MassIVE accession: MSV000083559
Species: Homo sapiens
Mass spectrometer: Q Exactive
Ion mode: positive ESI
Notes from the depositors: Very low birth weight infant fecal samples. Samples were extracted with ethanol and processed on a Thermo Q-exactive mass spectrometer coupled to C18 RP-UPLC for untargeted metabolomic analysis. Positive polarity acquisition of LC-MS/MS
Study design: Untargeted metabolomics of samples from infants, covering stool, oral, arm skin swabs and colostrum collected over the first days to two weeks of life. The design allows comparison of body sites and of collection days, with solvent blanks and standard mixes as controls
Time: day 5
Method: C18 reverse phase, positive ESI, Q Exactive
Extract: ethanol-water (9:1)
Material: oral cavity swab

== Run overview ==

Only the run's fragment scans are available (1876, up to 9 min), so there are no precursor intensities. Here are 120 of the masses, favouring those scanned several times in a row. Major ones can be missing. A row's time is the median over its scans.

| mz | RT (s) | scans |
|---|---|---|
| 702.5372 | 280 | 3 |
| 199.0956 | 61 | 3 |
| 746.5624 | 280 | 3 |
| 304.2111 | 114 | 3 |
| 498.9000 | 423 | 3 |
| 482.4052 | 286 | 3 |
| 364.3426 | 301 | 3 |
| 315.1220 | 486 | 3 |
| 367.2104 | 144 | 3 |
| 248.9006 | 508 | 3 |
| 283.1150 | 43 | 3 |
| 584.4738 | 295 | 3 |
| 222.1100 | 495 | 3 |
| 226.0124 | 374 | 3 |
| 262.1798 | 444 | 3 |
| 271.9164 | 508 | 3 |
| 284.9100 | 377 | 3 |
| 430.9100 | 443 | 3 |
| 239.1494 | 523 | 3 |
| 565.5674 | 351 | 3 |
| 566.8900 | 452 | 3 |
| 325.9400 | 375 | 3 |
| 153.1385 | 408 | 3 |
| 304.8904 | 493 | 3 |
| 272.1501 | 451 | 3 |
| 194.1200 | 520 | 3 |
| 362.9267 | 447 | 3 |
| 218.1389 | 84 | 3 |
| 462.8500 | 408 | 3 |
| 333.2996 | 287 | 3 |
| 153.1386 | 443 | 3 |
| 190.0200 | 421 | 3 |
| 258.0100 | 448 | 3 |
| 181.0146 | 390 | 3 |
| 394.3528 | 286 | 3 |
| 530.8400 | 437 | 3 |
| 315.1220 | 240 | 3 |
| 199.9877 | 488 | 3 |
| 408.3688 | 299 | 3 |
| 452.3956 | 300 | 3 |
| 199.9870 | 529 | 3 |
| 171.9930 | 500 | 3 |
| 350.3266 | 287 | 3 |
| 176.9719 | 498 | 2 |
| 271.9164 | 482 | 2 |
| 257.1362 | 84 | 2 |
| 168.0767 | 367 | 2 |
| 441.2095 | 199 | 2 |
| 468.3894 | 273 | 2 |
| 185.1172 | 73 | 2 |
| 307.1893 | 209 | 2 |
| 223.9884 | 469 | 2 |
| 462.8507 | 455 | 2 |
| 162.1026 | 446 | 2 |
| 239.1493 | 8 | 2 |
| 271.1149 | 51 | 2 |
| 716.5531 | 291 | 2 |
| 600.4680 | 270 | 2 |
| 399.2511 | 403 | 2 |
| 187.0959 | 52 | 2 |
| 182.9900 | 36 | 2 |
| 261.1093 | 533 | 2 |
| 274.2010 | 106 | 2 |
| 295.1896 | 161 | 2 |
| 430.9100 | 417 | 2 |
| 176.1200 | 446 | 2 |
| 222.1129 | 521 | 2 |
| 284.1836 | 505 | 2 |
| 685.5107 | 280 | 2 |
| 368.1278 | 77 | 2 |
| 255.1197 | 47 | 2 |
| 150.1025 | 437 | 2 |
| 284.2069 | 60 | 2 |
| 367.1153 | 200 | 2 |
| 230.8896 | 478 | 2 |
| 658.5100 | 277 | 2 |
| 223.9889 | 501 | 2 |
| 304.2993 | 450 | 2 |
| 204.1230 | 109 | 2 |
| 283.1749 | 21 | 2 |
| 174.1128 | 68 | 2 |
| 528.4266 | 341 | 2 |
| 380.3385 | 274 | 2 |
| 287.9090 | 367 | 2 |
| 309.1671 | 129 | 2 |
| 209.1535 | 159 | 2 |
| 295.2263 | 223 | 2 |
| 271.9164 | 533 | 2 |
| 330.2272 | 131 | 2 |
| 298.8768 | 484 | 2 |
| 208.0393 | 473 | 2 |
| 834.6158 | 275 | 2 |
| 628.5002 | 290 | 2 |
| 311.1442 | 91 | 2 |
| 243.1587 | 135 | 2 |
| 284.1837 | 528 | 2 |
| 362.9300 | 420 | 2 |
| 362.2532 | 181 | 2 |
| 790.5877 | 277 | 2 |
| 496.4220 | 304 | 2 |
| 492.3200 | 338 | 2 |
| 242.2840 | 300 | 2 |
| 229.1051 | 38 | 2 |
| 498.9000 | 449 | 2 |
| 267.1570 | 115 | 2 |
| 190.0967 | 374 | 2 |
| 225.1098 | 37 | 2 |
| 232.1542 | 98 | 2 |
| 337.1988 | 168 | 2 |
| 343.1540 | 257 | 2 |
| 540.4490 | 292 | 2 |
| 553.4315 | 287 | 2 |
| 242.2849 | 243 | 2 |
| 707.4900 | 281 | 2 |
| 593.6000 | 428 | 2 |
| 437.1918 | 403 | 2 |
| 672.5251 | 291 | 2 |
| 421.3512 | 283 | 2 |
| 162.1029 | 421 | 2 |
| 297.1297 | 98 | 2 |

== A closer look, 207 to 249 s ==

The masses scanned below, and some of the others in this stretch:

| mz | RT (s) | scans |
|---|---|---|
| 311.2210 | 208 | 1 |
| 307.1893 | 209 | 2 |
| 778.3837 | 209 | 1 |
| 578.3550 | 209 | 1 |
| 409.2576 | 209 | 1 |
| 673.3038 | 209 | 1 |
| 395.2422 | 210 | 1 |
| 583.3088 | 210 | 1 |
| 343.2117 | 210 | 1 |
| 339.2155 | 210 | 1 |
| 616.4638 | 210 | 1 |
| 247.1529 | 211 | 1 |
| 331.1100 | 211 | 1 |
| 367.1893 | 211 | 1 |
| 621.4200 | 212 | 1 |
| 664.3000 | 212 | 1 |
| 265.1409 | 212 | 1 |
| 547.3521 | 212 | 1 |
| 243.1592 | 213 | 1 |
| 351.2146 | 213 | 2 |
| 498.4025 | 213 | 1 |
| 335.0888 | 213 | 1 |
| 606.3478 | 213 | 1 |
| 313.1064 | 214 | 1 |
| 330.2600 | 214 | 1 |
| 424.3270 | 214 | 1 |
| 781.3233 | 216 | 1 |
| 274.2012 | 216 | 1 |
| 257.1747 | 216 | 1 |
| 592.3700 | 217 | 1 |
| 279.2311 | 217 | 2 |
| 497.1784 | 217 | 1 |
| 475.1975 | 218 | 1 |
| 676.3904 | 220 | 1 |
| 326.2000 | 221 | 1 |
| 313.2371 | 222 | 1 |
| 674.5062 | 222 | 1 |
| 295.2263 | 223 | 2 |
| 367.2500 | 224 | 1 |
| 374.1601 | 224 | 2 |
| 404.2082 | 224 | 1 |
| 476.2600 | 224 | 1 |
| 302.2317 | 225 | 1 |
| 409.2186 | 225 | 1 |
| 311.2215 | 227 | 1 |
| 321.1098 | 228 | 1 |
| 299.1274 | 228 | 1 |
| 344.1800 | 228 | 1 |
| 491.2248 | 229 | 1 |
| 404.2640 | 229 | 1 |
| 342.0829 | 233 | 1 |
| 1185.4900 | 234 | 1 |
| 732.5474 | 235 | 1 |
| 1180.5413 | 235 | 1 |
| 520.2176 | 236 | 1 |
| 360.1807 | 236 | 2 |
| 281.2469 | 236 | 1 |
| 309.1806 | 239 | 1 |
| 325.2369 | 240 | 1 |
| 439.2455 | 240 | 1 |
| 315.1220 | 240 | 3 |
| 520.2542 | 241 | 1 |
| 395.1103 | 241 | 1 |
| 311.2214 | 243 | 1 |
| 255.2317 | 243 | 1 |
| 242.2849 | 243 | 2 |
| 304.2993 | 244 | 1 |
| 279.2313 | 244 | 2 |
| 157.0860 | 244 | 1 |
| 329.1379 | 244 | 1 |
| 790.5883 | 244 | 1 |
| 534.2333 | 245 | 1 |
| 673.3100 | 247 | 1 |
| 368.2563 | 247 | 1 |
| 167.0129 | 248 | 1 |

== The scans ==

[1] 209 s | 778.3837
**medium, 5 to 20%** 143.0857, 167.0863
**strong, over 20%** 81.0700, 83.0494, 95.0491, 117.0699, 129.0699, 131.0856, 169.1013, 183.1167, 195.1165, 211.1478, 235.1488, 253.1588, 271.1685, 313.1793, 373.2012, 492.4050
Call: Low-mass fragments fit 169.1013 C13H13+, 143.0857 C11H11+, 131.0856 C10H11+, 129.0699 C10H9+, 117.0699 C9H9+, 81.0700 C6H9+.

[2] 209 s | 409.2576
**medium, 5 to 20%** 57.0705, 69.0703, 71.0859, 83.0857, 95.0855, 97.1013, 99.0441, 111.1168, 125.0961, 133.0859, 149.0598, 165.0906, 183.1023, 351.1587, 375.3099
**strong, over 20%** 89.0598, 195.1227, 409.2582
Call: C21H38NaO6+; most likely C21H38O6 as [M+Na]+. No structure assigned. Another ion of the same compound would help confirm this. Estimated probability 0.77.
Assigned peaks:
  m/z 57.0705 C4H9+
  m/z 69.0703 C5H9+
  m/z 71.0859 C5H11+
  m/z 83.0857 C6H11+
  m/z 95.0855 C7H11+
  m/z 97.1013 C7H13+
  m/z 99.0441 C5H7O2+
  m/z 111.1168 C8H15+
  m/z 125.0961 C8H13O+
  m/z 149.0598 C9H9O2+
  m/z 165.0906 C10H13O2+
  m/z 183.1023 C10H15O3+
  m/z 195.1227 C8H19O5+
  m/z 409.2582 C21H38NaO6+ precursor

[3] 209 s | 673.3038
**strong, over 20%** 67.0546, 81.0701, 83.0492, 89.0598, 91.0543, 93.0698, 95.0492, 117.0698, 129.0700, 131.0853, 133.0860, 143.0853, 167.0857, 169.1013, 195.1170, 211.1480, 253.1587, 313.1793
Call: Low-mass fragments fit 169.1013 C13H13+, 143.0853 C11H11+, 131.0853 C10H11+, 129.0700 C10H9+, 117.0698 C9H9+, 93.0698 C7H9+, 91.0543 C7H7+, 89.0598 C4H9O2+, 81.0701 C6H9+, 67.0546 C5H7+. Commonly read as 91.0543 (benzyl or tropylium), 89.0598 (polyethylene glycol unit), though other structures fit. Tentative formulas, best first: C32H49O15+ 0.16.

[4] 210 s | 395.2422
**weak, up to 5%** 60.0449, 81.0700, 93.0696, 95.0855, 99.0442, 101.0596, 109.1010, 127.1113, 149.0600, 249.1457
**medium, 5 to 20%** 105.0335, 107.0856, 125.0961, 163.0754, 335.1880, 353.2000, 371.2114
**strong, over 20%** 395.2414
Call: Tentative composition C22H35O6+. A better scan would help confirm this. Estimated probability 0.75.
Assigned peaks:
  m/z 81.0700 C6H9+
  m/z 93.0696 C7H9+
  m/z 95.0855 C7H11+
  m/z 99.0442 C5H7O2+
  m/z 101.0596 C5H9O2+
  m/z 105.0335 C7H5O+
  m/z 107.0856 C8H11+
  m/z 109.1010 C8H13+
  m/z 125.0961 C8H13O+
  m/z 127.1113 C8H15O+
  m/z 149.0600 C9H9O2+
  m/z 163.0754 C10H11O2+
  m/z 395.2414 C22H35O6+ precursor

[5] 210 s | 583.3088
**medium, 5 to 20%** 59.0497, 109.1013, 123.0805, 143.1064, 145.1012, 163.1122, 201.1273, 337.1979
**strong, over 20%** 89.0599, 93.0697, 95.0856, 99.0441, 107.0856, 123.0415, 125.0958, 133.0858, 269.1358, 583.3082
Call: Tentative composition C28H48NaO11+.
Assigned peaks:
  m/z 59.0497 C3H7O+
  m/z 89.0599 C4H9O2+
  m/z 93.0697 C7H9+
  m/z 95.0856 C7H11+
  m/z 99.0441 C5H7O2+
  m/z 107.0856 C8H11+
  m/z 109.1013 C8H13+
  m/z 123.0415 C5H8NaO2+
  m/z 123.0805 C8H11O+
  m/z 125.0958 C8H13O+
  m/z 133.0858 C6H13O3+
  m/z 143.1064 C8H15O2+
  m/z 145.1012 C11H13+
  m/z 163.1122 C11H15O+
  m/z 201.1273 C14H17O+
  m/z 269.1358 C12H22NaO5+
  m/z 337.1979 C17H30NaO5+
  m/z 583.3082 C28H48NaO11+ precursor

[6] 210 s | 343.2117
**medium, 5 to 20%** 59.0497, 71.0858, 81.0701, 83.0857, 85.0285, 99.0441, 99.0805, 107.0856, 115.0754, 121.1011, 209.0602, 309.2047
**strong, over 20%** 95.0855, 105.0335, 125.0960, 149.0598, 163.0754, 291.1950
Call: Tentative composition C18H31O6+. A better scan would help confirm this. Estimated probability 0.88.
Assigned peaks:
  m/z 59.0497 C3H7O+
  m/z 71.0858 C5H11+
  m/z 81.0701 C6H9+
  m/z 83.0857 C6H11+
  m/z 85.0285 C4H5O2+
  m/z 95.0855 C7H11+
  m/z 99.0441 C5H7O2+
  m/z 99.0805 C6H11O+
  m/z 105.0335 C7H5O+
  m/z 107.0856 C8H11+
  m/z 115.0754 C6H11O2+
  m/z 121.1011 C9H13+
  m/z 125.0960 C8H13O+
  m/z 149.0598 C9H9O2+
  m/z 163.0754 C10H11O2+

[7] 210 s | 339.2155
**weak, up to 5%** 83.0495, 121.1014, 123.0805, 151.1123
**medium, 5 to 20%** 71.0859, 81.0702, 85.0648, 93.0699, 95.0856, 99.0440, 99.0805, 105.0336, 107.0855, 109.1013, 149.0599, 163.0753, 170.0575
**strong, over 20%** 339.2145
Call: Composition C19H31O5+; not identified further. A better scan would help confirm this. Estimated probability 0.92.
Assigned peaks:
  m/z 71.0859 C5H11+
  m/z 81.0702 C6H9+
  m/z 83.0495 C5H7O+
  m/z 85.0648 C5H9O+
  m/z 93.0699 C7H9+
  m/z 95.0856 C7H11+
  m/z 99.0440 C5H7O2+
  m/z 99.0805 C6H11O+
  m/z 105.0336 C7H5O+
  m/z 107.0855 C8H11+
  m/z 109.1013 C8H13+
  m/z 121.1014 C9H13+
  m/z 123.0805 C8H11O+
  m/z 149.0599 C9H9O2+ (C10H22O3 lost)
  m/z 151.1123 C10H15O+ (C9H16O4 lost)
  m/z 163.0753 C10H11O2+ (C9H20O3 lost)
  m/z 170.0575 C8H10O4+•
  m/z 339.2145 C19H31O5+ precursor

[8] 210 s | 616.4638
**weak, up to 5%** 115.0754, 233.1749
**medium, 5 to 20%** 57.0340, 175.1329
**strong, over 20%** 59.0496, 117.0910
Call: Likely PPG (10), CC(O)COC(C)COC(C)COC(C)COC(C)COC(C)COC(C)COC(C)COC(C)COC(C)CO (C30H62O11, [M+NH4]+). Estimated probability 0.81. Class: Organooxygen compounds.
Candidates for C30H62O11 [M+NH4]+, with the chance of each:
  0.81 PPG (10), CC(O)COC(C)COC(C)COC(C)COC(C)COC(C)COC(C)COC(C)COC(C)COC(C)CO
  0.06 CC(O)COC(C)COC(C)COC(C)COC(C)COCC(C)OCC(C)OCC(C)OCC(C)OCC(C)O
  0.13 other
Assigned peaks:
  m/z 57.0340 C3H5O+
  m/z 59.0496 C3H7O+
  m/z 115.0754 C6H11O2+
  m/z 117.0910 C6H13O2+
  m/z 175.1329 C9H19O3+
  m/z 233.1749 C12H25O4+

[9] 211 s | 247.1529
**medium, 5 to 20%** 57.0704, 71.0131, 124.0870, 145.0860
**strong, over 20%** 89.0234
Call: Tentatively dibutyl (s)-malate, CCCCOC(=O)CC(O)C(=O)OCCCC (C12H22O5, [M+H]+). Estimated probability 0.67. Class: Hydroxy acids and derivatives.
Candidates for C12H22O5 [M+H]+, with the chance of each:
  0.67 dibutyl (s)-malate, CCCCOC(=O)CC(O)C(=O)OCCCC
  0.33 other
Assigned peaks:
  m/z 57.0704 C4H9+ (C8H14O5 lost)
  m/z 71.0131 C3H3O2+ (C9H20O3 lost)
  m/z 89.0234 C3H5O3+ (C9H18O2 lost)
  m/z 145.0860 C7H13O3+ (C5H10O2 lost)

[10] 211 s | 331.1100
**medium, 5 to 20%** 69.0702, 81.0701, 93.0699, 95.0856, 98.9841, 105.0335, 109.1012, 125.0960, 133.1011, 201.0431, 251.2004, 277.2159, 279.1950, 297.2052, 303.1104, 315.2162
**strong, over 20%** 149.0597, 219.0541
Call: Low-mass fragments fit 133.1011 C10H13+, 109.1012 C8H13+, 95.0856 C7H11+, 93.0699 C7H9+, 81.0701 C6H9+, 69.0702 C5H9+.

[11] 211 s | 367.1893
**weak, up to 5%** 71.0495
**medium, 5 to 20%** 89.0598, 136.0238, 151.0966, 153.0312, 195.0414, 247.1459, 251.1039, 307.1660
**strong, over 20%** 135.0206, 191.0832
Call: Low-mass fragments fit 89.0598 C4H9O2+. Tentative formulas, best first: C16H32O7P+ 0.13.

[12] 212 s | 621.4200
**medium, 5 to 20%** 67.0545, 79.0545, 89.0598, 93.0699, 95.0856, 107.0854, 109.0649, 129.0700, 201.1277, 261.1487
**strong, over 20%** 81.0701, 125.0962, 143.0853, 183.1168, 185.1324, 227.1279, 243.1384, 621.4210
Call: Elutes with scan 8, and together they fit one molecule, C30H62O11, as [M+NH4]+ there and [M+Na]+ here. Tentatively PPG (10), CC(O)COC(C)COC(C)COC(C)COC(C)COC(C)COC(C)COC(C)COC(C)COC(C)CO (C30H62O11, [M+Na]+). Estimated probability 0.59. Class: Organooxygen compounds. Another ion of the same compound would help confirm this.
Assigned peaks:
  m/z 67.0545 C5H7+
  m/z 79.0545 C6H7+
  m/z 81.0701 C6H9+
  m/z 89.0598 C4H9O2+
  m/z 93.0699 C7H9+
  m/z 95.0856 C7H11+
  m/z 107.0854 C8H11+
  m/z 109.0649 C7H9O+
  m/z 125.0962 C8H13O+
  m/z 129.0700 C10H9+
  m/z 143.0853 C11H11+
  m/z 183.1168 C14H15+
  m/z 185.1324 C14H17+
  m/z 201.1277 C14H17O+
  m/z 227.1279 C12H19O4+
  m/z 243.1384 C16H19O2+
  m/z 261.1487 C16H21O3+
  m/z 621.4210 C30H62NaO11+ precursor

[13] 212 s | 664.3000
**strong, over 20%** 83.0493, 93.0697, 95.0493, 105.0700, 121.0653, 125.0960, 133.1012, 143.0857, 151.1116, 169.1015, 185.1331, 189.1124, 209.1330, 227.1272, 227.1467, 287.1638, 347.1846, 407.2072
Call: Low-mass fragments fit 169.1015 C13H13+, 143.0857 C11H11+, 133.1012 C10H13+, 121.0653 C8H9O+, 105.0700 C8H9+, 93.0697 C7H9+. Tentative formulas, best first: C30H50NO13S+ 0.27.

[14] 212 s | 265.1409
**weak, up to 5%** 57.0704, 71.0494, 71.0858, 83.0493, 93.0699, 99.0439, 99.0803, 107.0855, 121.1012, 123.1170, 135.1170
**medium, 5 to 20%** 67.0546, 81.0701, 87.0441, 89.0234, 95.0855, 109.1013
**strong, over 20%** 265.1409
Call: C13H22NaO4+; most likely C13H22O4 as [M+Na]+. No structure assigned. Estimated probability 0.76.
Assigned peaks:
  m/z 57.0704 C4H9+
  m/z 67.0546 C5H7+ (C8H15NaO4 lost)
  m/z 71.0494 C4H7O+ (C9H15NaO3 lost)
  m/z 71.0858 C5H11+ (C8H11NaO4 lost)
  m/z 81.0701 C6H9+ (C7H13NaO4 lost)
  m/z 83.0493 C5H7O+ (C8H15NaO3 lost)
  m/z 87.0441 C4H7O2+ (C9H15NaO2 lost)
  m/z 89.0234 C3H5O3+ (C10H17NaO lost)
  m/z 93.0699 C7H9+ (C6H13NaO4 lost)
  m/z 95.0855 C7H11+ (C6H11NaO4 lost)
  m/z 99.0439 C5H7O2+ (C8H15NaO2 lost)
  m/z 99.0803 C6H11O+ (C7H11NaO3 lost)
  m/z 107.0855 C8H11+ (C5H11NaO4 lost)
  m/z 109.1013 C8H13+ (C5H9NaO4 lost)
  m/z 121.1012 C9H13+ (C4H9NaO4 lost)
  m/z 123.1170 C9H15+ (C4H7NaO4 lost)
  m/z 135.1170 C10H15+ (C3H7NaO4 lost)
  m/z 265.1409 C13H22NaO4+ precursor

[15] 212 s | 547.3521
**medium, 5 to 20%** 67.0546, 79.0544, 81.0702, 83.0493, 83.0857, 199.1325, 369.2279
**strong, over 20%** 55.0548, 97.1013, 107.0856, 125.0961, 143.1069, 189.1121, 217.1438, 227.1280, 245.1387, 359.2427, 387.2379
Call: Low-mass fragments fit 107.0856 C8H11+, 97.1013 C7H13+, 83.0857 C6H11+, 81.0702 C6H9+, 79.0544 C6H7+, 67.0546 C5H7+, 55.0548 C4H7+. Tentative formulas, best first: C27H52N2O7P+ 0.24.

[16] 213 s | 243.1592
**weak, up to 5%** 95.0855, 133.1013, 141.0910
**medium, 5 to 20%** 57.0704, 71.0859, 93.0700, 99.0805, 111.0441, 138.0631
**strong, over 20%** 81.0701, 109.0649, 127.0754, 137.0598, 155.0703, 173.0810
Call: Comes out with scan 14, and the two masses fit one molecule, C13H22O4, as [M+Na]+ there and [M+H]+ here. The ion is then C13H23O4+.
Assigned peaks:
  m/z 57.0704 C4H9+ (C9H14O4 lost)
  m/z 71.0859 C5H11+ (C8H12O4 lost)
  m/z 81.0701 C6H9+ (C7H14O4 lost)
  m/z 93.0700 C7H9+ (C6H14O4 lost)
  m/z 95.0855 C7H11+ (C6H12O4 lost)
  m/z 99.0805 C6H11O+ (C7H12O3 lost)
  m/z 109.0649 C7H9O+ (C6H14O3 lost)
  m/z 111.0441 C6H7O2+ (C7H16O2 lost)
  m/z 127.0754 C7H11O2+ (C6H12O2 lost)
  m/z 133.1013 C10H13+
  m/z 141.0910 C8H13O2+ (C5H10O2 lost)
  m/z 155.0703 C8H11O3+ (C5H12O lost)
  m/z 173.0810 C8H13O4+ (C5H10 lost)

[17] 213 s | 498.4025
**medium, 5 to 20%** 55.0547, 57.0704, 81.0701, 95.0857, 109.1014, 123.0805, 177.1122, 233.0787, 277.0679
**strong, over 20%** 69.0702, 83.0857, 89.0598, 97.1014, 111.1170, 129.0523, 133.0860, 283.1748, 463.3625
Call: C25H56NO8+; most likely C25H52O8 as [M+NH4]+. No structure assigned. Estimated probability 0.86.
Candidates for C25H52O8 [M+NH4]+, with the chance of each:
  0.10 CCCCCCCCCCCC(O)COCCOCCOCCOCCOCCOCCO (in silico)
  0.04 CCCCCCCCCCCOCCOCCOCCOCCOCCOCCOCCO
  0.86 other
Assigned peaks:
  m/z 55.0547 C4H7+
  m/z 57.0704 C4H9+
  m/z 69.0702 C5H9+
  m/z 81.0701 C6H9+
  m/z 83.0857 C6H11+
  m/z 89.0598 C4H9O2+
  m/z 95.0857 C7H11+
  m/z 97.1014 C7H13+
  m/z 109.1014 C8H13+
  m/z 111.1170 C8H15+
  m/z 123.0805 C8H11O+
  m/z 133.0860 C6H13O3+
  m/z 177.1122 C8H17O4+
  m/z 283.1748 C12H27O7+
  m/z 463.3625 C25H51O7+ (H2O + NH3 lost)

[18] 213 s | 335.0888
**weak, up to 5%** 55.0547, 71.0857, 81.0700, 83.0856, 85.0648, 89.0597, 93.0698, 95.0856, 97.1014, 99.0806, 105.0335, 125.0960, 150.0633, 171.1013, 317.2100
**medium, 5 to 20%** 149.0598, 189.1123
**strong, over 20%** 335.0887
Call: C18H16NaO5+; most likely C18H16O5 as [M+Na]+. No structure assigned. Another ion of the same compound would help confirm this. Estimated probability 0.80.
Assigned peaks:
  m/z 55.0547 C4H7+
  m/z 81.0700 C6H9+
  m/z 83.0856 C6H11+
  m/z 85.0648 C5H9O+
  m/z 93.0698 C7H9+
  m/z 95.0856 C7H11+
  m/z 99.0806 C6H11O+
  m/z 105.0335 C7H5O+
  m/z 149.0598 C9H9O2+ (C9H7NaO3 lost)
  m/z 335.0887 C18H16NaO5+ precursor

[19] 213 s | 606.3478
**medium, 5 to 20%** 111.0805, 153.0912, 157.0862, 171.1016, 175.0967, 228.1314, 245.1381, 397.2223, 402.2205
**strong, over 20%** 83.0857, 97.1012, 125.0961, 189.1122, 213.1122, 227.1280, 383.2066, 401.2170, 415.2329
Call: Tentative composition C29H52NO12+.
Assigned peaks:
  m/z 83.0857 C6H11+
  m/z 97.1012 C7H13+
  m/z 111.0805 C7H11O+
  m/z 125.0961 C8H13O+
  m/z 153.0912 C9H13O2+
  m/z 157.0862 C8H13O3+
  m/z 171.1016 C9H15O3+
  m/z 175.0967 C8H15O4+
  m/z 189.1122 C9H17O4+
  m/z 213.1122 C11H17O4+
  m/z 227.1280 C12H19O4+
  m/z 245.1381 C12H21O5+
  m/z 383.2066 C20H31O7+
  m/z 397.2223 C21H33O7+
  m/z 401.2170 C20H33O8+
  m/z 415.2329 C21H35O8+ (C8H17NO4 lost)

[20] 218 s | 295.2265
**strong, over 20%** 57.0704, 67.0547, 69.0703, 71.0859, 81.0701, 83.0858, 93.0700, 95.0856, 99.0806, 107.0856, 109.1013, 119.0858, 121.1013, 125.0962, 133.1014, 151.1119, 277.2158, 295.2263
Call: Composition C18H31O3+; not identified further. Estimated probability 1.00.
Assigned peaks:
  m/z 57.0704 C4H9+
  m/z 67.0547 C5H7+
  m/z 69.0703 C5H9+
  m/z 71.0859 C5H11+
  m/z 81.0701 C6H9+
  m/z 83.0858 C6H11+
  m/z 93.0700 C7H9+
  m/z 95.0856 C7H11+
  m/z 99.0806 C6H11O+ (C12H20O2 lost)
  m/z 107.0856 C8H11+ (C10H20O3 lost)
  m/z 109.1013 C8H13+ (C10H18O3 lost)
  m/z 119.0858 C9H11+ (C9H20O3 lost)
  m/z 121.1013 C9H13+ (C9H18O3 lost)
  m/z 125.0962 C8H13O+ (C10H18O2 lost)
  m/z 133.1014 C10H13+ (C8H18O3 lost)
  m/z 151.1119 C10H15O+ (C8H16O2 lost)
  m/z 277.2158 C18H29O2+ (H2O lost)
  m/z 295.2263 C18H31O3+ precursor

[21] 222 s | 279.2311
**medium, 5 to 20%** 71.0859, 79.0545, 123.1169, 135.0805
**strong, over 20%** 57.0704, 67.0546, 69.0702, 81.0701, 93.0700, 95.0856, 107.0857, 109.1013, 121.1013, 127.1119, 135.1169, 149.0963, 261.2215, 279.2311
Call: Composition C18H31O2+; not identified further. Estimated probability 1.00.
Assigned peaks:
  m/z 57.0704 C4H9+
  m/z 67.0546 C5H7+
  m/z 69.0702 C5H9+
  m/z 71.0859 C5H11+
  m/z 79.0545 C6H7+
  m/z 81.0701 C6H9+ (C12H22O2 lost)
  m/z 93.0700 C7H9+ (C11H22O2 lost)
  m/z 95.0856 C7H11+ (C11H20O2 lost)
  m/z 107.0857 C8H11+ (C10H20O2 lost)
  m/z 109.1013 C8H13+ (C10H18O2 lost)
  m/z 121.1013 C9H13+ (C9H18O2 lost)
  m/z 123.1169 C9H15+ (C9H16O2 lost)
  m/z 127.1119 C8H15O+ (C10H16O lost)
  m/z 135.0805 C9H11O+ (C9H20O lost)
  m/z 135.1169 C10H15+ (C8H16O2 lost)
  m/z 149.0963 C10H13O+ (C8H18O lost)
  m/z 261.2215 C18H29O+ (H2O lost)
  m/z 279.2311 C18H31O2+ precursor

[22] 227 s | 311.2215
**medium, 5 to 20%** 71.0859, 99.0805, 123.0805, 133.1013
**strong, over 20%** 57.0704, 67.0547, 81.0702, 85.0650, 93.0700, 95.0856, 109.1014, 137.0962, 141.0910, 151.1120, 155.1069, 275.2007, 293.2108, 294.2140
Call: Composition C18H31O4+; not identified further. Estimated probability 1.00.
Assigned peaks:
  m/z 57.0704 C4H9+
  m/z 67.0547 C5H7+
  m/z 71.0859 C5H11+
  m/z 81.0702 C6H9+
  m/z 85.0650 C5H9O+
  m/z 93.0700 C7H9+
  m/z 95.0856 C7H11+
  m/z 99.0805 C6H11O+
  m/z 109.1014 C8H13+
  m/z 123.0805 C8H11O+ (C10H20O3 lost)
  m/z 133.1013 C10H13+ (C8H18O4 lost)
  m/z 137.0962 C9H13O+ (C9H18O3 lost)
  m/z 141.0910 C8H13O2+ (C10H18O2 lost)
  m/z 151.1120 C10H15O+ (C8H16O3 lost)
  m/z 155.1069 C9H15O2+ (C9H16O2 lost)
  m/z 275.2007 C18H27O2+ (2 H2O lost)
  m/z 293.2108 C18H29O3+ (H2O lost)

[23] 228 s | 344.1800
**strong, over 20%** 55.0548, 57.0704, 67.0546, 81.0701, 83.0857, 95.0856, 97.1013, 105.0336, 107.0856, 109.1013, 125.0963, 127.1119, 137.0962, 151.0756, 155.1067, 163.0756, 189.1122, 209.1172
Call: Low-mass fragments fit 109.1013 C8H13+, 107.0856 C8H11+, 97.1013 C7H13+, 95.0856 C7H11+, 83.0857 C6H11+, 81.0701 C6H9+, 67.0546 C5H7+, 57.0704 C4H9+, 55.0548 C4H7+.

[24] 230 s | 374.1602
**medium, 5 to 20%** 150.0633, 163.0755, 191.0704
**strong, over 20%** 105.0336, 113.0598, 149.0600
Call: C20H24NO6+; most likely C20H20O6 as [M+NH4]+. No structure assigned. Estimated probability 0.91.
Assigned peaks:
  m/z 105.0336 C7H5O+
  m/z 113.0598 C6H9O2+
  m/z 149.0600 C9H9O2+
  m/z 163.0755 C10H11O2+
  m/z 191.0704 C11H11O3+ (C9H13NO3 lost)

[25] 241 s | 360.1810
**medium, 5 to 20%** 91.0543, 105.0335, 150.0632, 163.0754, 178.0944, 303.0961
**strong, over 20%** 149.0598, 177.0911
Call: C20H26NO5+; most likely C20H22O5 as [M+NH4]+. No structure assigned. Estimated probability 0.96. Class: Benzene and substituted derivatives.
Candidates for C20H22O5 [M+NH4]+, with the chance of each:
  0.17 O=C(CCc1ccccc1)OCCOCCOC(=O)c1ccccc1 (in silico)
  0.06 Di(propylene glycol) dibenzoate, CC(COCC(C)OC(=O)c1ccccc1)OC(=O)c1ccccc1
  0.77 other
Assigned peaks:
  m/z 91.0543 C7H7+
  m/z 105.0335 C7H5O+
  m/z 149.0598 C9H9O2+
  m/z 163.0754 C10H11O2+ (C10H15NO3 lost)
  m/z 177.0911 C11H13O2+ (C9H13NO3 lost)

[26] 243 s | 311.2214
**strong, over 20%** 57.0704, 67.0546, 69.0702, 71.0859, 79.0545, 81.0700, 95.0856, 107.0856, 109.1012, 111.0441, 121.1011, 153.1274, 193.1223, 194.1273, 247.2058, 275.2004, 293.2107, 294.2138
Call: Composition C18H31O4+; not identified further. Estimated probability 1.00.
Assigned peaks:
  m/z 57.0704 C4H9+
  m/z 67.0546 C5H7+
  m/z 69.0702 C5H9+
  m/z 71.0859 C5H11+
  m/z 79.0545 C6H7+
  m/z 81.0700 C6H9+
  m/z 95.0856 C7H11+
  m/z 107.0856 C8H11+
  m/z 109.1012 C8H13+
  m/z 111.0441 C6H7O2+
  m/z 121.1011 C9H13+ (C9H18O4 lost)
  m/z 153.1274 C10H17O+ (C8H14O3 lost)
  m/z 193.1223 C12H17O2+ (C6H14O2 lost)
  m/z 247.2058 C17H27O+ (CH2O2 + H2O lost)
  m/z 275.2004 C18H27O2+ (2 H2O lost)
  m/z 293.2107 C18H29O3+ (H2O lost)

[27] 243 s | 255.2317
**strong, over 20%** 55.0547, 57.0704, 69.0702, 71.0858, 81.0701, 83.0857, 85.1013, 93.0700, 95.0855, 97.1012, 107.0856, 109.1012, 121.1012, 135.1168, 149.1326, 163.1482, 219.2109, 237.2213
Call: Composition C16H31O2+; not identified further. Estimated probability 1.00. Class: Fatty Acyls.
Assigned peaks:
  m/z 55.0547 C4H7+
  m/z 57.0704 C4H9+ (C12H22O2 lost)
  m/z 69.0702 C5H9+ (C11H22O2 lost)
  m/z 71.0858 C5H11+ (C11H20O2 lost)
  m/z 81.0701 C6H9+ (C10H22O2 lost)
  m/z 83.0857 C6H11+ (C10H20O2 lost)
  m/z 85.1013 C6H13+ (C10H18O2 lost)
  m/z 93.0700 C7H9+
  m/z 95.0855 C7H11+ (C9H20O2 lost)
  m/z 97.1012 C7H13+ (C9H18O2 lost)
  m/z 107.0856 C8H11+
  m/z 109.1012 C8H13+ (C8H18O2 lost)
  m/z 121.1012 C9H13+
  m/z 135.1168 C10H15+
  m/z 219.2109 C16H27+ (2 H2O lost)
  m/z 237.2213 C16H29O+ (H2O lost)

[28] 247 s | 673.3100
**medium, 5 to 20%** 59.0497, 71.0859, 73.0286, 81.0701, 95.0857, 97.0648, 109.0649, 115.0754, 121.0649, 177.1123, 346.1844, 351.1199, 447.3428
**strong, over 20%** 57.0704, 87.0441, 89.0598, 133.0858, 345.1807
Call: Low-mass fragments fit 95.0857 C7H11+, 89.0598 C4H9O2+, 87.0441 C4H7O2+, 81.0701 C6H9+, 73.0286 C3H5O2+, 71.0859 C5H11+, 59.0497 C3H7O+, 57.0704 C4H9+. Commonly read as 89.0598 (polyethylene glycol unit), though other structures fit.

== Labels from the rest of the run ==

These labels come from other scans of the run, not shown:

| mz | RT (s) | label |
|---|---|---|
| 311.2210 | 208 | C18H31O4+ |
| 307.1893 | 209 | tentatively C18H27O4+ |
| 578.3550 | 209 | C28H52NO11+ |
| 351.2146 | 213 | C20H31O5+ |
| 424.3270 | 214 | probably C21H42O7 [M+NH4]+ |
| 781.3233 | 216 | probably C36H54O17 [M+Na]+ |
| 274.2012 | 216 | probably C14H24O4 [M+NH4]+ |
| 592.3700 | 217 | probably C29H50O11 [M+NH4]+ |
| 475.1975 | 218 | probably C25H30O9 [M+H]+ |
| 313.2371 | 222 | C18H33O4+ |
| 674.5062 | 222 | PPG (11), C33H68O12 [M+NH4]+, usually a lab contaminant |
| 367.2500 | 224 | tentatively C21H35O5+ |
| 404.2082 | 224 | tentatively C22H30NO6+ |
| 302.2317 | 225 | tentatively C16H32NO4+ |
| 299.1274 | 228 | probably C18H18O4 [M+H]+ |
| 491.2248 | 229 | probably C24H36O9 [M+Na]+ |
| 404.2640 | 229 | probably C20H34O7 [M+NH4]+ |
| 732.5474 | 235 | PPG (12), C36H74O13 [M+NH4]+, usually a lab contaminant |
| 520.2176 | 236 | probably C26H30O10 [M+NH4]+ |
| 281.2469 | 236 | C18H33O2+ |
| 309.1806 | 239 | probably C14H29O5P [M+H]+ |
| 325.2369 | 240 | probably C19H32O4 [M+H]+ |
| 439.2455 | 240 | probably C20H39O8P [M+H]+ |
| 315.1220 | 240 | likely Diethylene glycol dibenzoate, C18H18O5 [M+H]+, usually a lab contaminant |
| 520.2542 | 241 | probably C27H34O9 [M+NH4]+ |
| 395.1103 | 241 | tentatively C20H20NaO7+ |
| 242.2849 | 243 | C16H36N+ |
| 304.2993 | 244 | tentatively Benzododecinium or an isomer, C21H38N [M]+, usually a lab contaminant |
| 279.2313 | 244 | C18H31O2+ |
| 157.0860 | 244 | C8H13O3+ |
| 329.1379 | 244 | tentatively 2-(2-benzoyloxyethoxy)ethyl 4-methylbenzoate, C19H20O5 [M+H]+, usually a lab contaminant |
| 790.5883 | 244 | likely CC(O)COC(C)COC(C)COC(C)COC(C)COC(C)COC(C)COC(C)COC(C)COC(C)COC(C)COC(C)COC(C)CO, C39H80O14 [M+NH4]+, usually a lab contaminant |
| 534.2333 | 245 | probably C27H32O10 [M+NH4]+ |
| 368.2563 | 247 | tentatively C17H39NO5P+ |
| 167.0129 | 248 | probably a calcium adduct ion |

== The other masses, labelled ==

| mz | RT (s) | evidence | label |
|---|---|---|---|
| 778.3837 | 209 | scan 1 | no label |
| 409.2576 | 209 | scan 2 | probably C21H38O6 [M+Na]+ |
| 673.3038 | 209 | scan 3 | no label |
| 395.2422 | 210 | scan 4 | tentatively C22H35O6+ |
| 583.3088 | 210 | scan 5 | tentatively C28H48NaO11+ |
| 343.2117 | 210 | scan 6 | tentatively C18H31O6+ |
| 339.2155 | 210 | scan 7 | probably C19H31O5+ |
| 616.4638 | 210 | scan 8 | likely PPG (10), C30H62O11 [M+NH4]+, usually a lab contaminant |
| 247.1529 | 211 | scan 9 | tentatively dibutyl (s)-malate, C12H22O5 [M+H]+, usually a lab contaminant |
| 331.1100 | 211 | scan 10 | no label |
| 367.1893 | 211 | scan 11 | no label |
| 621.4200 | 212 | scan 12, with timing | probably [M+Na]+ of the molecule that gives 616.4638 (likely PPG (10)), usually a lab contaminant |
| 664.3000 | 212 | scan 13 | no label |
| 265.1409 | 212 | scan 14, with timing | probably [M+Na]+ of the molecule that gives 243.1592 (C13H22O4) |
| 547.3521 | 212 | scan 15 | no label |
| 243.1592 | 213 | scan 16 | probably C13H22O4 [M+H]+ |
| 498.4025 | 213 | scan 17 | probably C25H52O8 [M+NH4]+ |
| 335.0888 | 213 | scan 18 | probably C18H16O5 [M+Na]+ |
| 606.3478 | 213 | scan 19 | tentatively C29H52NO12+ |
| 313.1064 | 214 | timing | probably [M+H]+ of the molecule that gives 335.0888 (C18H16O5) |
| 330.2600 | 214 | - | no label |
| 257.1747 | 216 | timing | probably [M+H]+ of the molecule that gives 274.2012 (C14H24O4) |
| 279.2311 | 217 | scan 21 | C18H31O2+ |
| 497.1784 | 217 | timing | probably [M+Na]+ of the molecule that gives 475.1975 (C25H30O9) |
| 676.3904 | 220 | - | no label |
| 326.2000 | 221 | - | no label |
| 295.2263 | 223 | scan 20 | C18H31O3+ |
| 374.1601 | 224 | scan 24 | probably C20H20O6 [M+NH4]+ |
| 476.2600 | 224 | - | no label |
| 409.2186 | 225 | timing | probably [M+Na]+ of the molecule that gives 404.2640 (C20H34O7) |
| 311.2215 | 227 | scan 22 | C18H31O4+ |
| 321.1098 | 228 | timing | probably [M+Na]+ of the molecule that gives 299.1274 (C18H18O4) |
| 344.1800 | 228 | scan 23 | no label |
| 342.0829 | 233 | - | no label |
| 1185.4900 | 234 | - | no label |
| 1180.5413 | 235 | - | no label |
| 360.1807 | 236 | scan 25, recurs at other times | probably C20H22O5 [M+NH4]+ (perhaps background, or a peak's tail) |
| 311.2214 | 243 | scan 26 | C18H31O4+ |
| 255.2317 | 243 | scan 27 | C16H31O2+ |
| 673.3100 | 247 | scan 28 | no label |

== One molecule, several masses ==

- At 210 s, 2 masses probably come from one molecule, likely PPG (10) (C30H62O11), usually a lab contaminant: 616.4638 [M+NH4]+ and 621.4200 [M+Na]+.
- At 213 s, 2 masses probably come from one molecule, C13H22O4: 243.1592 [M+H]+ and 265.1409 [M+Na]+.
- At 213 s, 2 masses probably come from one molecule, C18H16O5: 335.0888 [M+Na]+ and 313.1064 [M+H]+.
- At 216 s, 2 masses probably come from one molecule, C14H24O4: 274.2012 [M+NH4]+ and 257.1747 [M+H]+.
- At 218 s, 2 masses probably come from one molecule, C25H30O9: 475.1975 [M+H]+ and 497.1784 [M+Na]+.
- At 228 s, 2 masses probably come from one molecule, C18H18O4: 299.1274 [M+H]+ and 321.1098 [M+Na]+.
- At 229 s, 2 masses probably come from one molecule, C20H34O7: 404.2640 [M+NH4]+ and 409.2186 [M+Na]+.